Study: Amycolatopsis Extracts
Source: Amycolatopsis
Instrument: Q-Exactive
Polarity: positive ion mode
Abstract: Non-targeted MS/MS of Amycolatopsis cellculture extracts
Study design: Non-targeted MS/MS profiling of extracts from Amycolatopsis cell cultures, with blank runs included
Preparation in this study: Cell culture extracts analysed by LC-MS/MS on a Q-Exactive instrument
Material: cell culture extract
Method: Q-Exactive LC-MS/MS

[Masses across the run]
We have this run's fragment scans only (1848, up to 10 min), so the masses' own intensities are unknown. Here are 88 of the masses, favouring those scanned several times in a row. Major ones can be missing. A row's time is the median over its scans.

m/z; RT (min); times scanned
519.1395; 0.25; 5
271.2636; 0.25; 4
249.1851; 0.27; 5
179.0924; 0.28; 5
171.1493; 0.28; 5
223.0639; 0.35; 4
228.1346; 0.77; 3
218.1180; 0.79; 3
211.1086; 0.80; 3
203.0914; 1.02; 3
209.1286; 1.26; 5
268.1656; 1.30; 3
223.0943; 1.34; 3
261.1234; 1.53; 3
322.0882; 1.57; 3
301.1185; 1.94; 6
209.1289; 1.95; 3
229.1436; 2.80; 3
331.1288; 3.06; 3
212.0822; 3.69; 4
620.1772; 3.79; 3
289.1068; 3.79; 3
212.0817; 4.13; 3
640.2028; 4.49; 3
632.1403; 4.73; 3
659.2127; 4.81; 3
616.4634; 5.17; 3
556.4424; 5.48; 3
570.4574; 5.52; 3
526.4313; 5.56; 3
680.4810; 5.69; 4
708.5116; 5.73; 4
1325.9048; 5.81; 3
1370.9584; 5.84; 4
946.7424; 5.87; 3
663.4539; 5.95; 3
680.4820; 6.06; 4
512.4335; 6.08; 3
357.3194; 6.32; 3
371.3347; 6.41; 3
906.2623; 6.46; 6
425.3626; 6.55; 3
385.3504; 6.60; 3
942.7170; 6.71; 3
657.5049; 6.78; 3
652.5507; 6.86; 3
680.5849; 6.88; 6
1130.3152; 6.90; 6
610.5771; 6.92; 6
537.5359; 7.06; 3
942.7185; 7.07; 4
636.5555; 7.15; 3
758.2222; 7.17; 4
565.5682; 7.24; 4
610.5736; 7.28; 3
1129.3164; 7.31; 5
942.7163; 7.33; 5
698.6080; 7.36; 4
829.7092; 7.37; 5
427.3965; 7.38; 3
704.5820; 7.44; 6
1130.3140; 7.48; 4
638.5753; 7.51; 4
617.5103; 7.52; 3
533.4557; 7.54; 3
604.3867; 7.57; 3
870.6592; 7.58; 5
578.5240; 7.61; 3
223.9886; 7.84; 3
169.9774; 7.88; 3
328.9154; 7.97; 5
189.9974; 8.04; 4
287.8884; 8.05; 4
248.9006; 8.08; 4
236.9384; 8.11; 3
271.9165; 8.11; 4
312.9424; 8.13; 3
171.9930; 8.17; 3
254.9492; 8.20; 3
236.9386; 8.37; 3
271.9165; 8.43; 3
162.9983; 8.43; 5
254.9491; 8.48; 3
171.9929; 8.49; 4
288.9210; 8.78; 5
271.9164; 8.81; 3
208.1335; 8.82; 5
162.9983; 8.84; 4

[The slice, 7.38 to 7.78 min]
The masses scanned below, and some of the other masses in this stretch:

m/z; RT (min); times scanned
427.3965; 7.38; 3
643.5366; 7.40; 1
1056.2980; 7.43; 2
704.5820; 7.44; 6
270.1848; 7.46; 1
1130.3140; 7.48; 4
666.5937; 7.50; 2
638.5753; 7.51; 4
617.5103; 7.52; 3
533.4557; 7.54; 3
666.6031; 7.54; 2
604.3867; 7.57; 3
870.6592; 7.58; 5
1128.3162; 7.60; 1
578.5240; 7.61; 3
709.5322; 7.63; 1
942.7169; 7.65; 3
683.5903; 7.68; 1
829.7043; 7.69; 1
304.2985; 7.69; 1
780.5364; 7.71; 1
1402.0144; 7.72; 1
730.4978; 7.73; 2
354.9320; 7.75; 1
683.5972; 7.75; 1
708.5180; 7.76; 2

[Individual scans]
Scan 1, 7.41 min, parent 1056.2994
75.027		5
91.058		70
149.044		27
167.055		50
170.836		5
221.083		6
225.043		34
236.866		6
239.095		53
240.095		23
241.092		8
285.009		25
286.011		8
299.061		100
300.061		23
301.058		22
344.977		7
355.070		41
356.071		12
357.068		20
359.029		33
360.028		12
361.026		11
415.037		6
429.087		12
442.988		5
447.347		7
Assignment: Likely siloxane background ion. Confidence 0.95.

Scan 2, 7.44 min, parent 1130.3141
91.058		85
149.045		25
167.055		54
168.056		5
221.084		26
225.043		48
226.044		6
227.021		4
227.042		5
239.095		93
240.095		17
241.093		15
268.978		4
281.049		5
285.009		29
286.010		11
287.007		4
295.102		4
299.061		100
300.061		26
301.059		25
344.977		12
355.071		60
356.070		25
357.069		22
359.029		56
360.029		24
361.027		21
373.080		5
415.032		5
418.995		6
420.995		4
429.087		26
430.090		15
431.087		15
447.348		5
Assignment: Likely siloxane background ion. Confidence 0.95.

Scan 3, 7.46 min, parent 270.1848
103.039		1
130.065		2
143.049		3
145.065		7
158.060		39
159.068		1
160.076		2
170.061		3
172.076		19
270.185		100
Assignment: Ion C18H24NO+, likely [M+H]+ of C18H23NO; structure open. Confidence 0.71.
Annotated peaks: 130.065 = C9H8N+; 143.049 = C10H7O+; 145.065 = C10H9O+; 158.060 = C10H8NO+; 160.076 = C10H10NO+; 170.061 = C11H8NO+; 172.076 = C11H10NO+; 270.185 = C18H24NO+ (precursor)

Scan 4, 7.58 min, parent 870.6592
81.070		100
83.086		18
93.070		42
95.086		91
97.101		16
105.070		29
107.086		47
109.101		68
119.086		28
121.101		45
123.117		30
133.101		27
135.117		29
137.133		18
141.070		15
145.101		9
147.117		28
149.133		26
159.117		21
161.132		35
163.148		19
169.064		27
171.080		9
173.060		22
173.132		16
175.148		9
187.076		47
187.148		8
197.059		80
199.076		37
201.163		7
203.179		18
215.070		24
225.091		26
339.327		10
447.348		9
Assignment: Low-mass fragments fit 173.132 C13H17+, 163.148 C12H19+, 161.132 C12H17+, 159.117 C12H15+, 149.133 C11H17+, 147.117 C11H15+, 145.101 C11H13+, 141.070 C11H9+, 137.133 C10H17+, 135.117 C10H15+, 133.101 C10H13+, 123.117 C9H15+, 121.101 C9H13+, 119.086 C9H11+, 109.101 C8H13+, 107.086 C8H11+, 105.070 C8H9+, 97.101 C7H13+, 95.086 C7H11+, 93.070 C7H9+, 83.086 C6H11+, 81.070 C6H9+. No confident formula. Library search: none.

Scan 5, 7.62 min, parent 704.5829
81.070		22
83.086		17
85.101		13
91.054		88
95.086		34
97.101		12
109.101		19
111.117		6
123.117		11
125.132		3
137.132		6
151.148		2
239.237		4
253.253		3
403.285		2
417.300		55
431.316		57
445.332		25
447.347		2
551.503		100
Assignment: Ion C43H78NO6+, likely [M+NH4]+ of C43H74O6; structure open. Confidence 0.98. Class: Glycerolipids.
Ranked candidates for C43H74O6 [M+NH4]+: CCCCCCCCCCCCCCCC(=O)OCC(COC(=O)CCCCCCCCCCCCCCC)OC(=O)Cc1ccccc1: 29%; CCCCCCCCCCCCCCCC(=O)OCC(COC(=O)Cc1ccccc1)OC(=O)CCCCCCCCCCCCCCC (in silico): 9%; not listed: 62%
Annotated peaks: 81.070 = C6H9+; 83.086 = C6H11+; 85.101 = C6H13+; 91.054 = C7H7+; 95.086 = C7H11+; 97.101 = C7H13+; 109.101 = C8H13+; 111.117 = C8H15+; 123.117 = C9H15+; 137.132 = C10H17+; 417.300 = C26H41O4+; 431.316 = C27H43O4+; 445.332 = C28H45O4+; 551.503 = C35H67O4+

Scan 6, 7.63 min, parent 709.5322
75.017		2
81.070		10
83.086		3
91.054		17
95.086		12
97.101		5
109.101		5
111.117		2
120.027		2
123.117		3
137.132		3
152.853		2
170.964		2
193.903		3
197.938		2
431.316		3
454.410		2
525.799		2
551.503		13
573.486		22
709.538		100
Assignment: Low-mass fragments fit 137.132 C10H17+, 123.117 C9H15+, 111.117 C8H15+, 109.101 C8H13+, 97.101 C7H13+, 95.086 C7H11+, 91.054 C7H7+, 83.086 C6H11+, 81.070 C6H9+. Commonly read as 91.054 (benzyl or tropylium), though other structures fit. No confident formula. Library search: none.

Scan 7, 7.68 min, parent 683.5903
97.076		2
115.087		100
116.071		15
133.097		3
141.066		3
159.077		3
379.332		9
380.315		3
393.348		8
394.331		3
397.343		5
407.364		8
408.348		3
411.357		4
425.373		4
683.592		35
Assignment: Ion C40H79N2O6+, likely [M+H]+ of C40H78N2O6; structure open. Confidence 0.97. Class: Carboxylic acids and derivatives.
Annotated peaks: 115.087 = C5H11N2O+; 116.071 = C5H10NO2+; 379.332 = C23H43N2O2+; 393.348 = C24H45N2O2+; 397.343 = C23H45N2O3+; 407.364 = C25H47N2O2+; 411.357 = C24H47N2O3+; 425.373 = C25H49N2O3+; 683.592 = C40H79N2O6+ (precursor)

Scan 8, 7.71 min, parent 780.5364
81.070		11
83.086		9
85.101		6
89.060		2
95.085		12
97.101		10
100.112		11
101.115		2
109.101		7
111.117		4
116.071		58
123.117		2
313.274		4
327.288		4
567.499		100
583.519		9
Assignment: Low-mass fragments fit 116.071 C5H10NO2+, 109.101 C8H13+, 100.112 C6H14N+, 97.101 C7H13+, 95.085 C7H11+, 85.101 C6H13+, 83.086 C6H11+, 81.070 C6H9+. No confident formula. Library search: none.

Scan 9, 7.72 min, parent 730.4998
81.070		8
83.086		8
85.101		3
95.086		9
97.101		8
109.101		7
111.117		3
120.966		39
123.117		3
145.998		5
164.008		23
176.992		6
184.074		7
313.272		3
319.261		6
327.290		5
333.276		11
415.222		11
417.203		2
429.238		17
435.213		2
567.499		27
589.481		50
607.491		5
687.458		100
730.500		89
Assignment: Ion formula C37H74NNaO9P+; adduct and structure open. Confidence 0.93. Class: Glycerophospholipids.
Annotated peaks: 81.070 = C6H9+; 83.086 = C6H11+; 95.086 = C7H11+; 97.101 = C7H13+; 109.101 = C8H13+; 145.998 = C2H6NNaO3P+; 164.008 = C2H8NNaO4P+; 176.992 = C3H7NaO5P+; 319.261 = C19H36NaO2+; 327.290 = C20H39O3+; 333.276 = C20H38NaO2+; 415.222 = C19H37NaO6P+; 429.238 = C20H39NaO6P+; 589.481 = C35H66NaO5+; 607.491 = C35H68NaO6+; 687.458 = C35H69NaO9P+; 730.500 = C37H74NNaO9P+ (precursor)

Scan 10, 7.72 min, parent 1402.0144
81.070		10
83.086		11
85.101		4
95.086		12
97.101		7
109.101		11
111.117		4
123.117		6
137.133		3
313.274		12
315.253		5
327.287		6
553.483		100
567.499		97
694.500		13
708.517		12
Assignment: Low-mass fragments fit 123.117 C9H15+, 109.101 C8H13+, 97.101 C7H13+, 95.086 C7H11+, 83.086 C6H11+, 81.070 C6H9+. No confident formula. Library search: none.

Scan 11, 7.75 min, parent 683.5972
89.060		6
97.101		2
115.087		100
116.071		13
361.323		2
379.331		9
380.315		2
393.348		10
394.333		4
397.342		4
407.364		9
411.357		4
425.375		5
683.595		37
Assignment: Ion C40H79N2O6+, likely [M+H]+ of C40H78N2O6; structure open. Confidence 0.97. Class: Carboxylic acids and derivatives.
Annotated peaks: 115.087 = C5H11N2O+; 116.071 = C5H10NO2+; 379.331 = C23H43N2O2+; 393.348 = C24H45N2O2+; 394.333 = C24H44NO3+; 397.342 = C23H45N2O3+; 407.364 = C25H47N2O2+; 411.357 = C24H47N2O3+; 425.375 = C25H49N2O3+; 683.595 = C40H79N2O6+ (precursor)

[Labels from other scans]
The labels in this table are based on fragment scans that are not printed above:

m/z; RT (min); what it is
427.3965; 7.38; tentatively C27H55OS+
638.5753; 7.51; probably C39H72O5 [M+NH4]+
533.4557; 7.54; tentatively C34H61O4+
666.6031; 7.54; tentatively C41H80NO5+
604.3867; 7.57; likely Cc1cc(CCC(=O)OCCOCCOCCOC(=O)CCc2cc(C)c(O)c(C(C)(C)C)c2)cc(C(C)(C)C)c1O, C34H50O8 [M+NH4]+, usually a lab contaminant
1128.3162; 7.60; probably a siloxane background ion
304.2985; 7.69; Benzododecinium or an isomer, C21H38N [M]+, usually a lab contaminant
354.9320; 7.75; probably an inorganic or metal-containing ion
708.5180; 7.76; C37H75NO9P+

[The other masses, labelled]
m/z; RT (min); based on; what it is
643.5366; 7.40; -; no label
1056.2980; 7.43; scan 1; probably a siloxane background ion
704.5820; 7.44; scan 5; probably C43H74O6 [M+NH4]+
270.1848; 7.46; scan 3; probably C18H23NO [M+H]+
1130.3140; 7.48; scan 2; probably a siloxane background ion
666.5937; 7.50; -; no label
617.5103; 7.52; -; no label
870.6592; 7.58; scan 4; no label
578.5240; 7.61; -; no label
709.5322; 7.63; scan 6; no label
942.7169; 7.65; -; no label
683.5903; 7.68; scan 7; probably C40H78N2O6 [M+H]+
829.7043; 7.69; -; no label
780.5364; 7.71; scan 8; no label
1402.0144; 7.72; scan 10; no label
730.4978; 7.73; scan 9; C37H74NNaO9P+
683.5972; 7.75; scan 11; probably C40H78N2O6 [M+H]+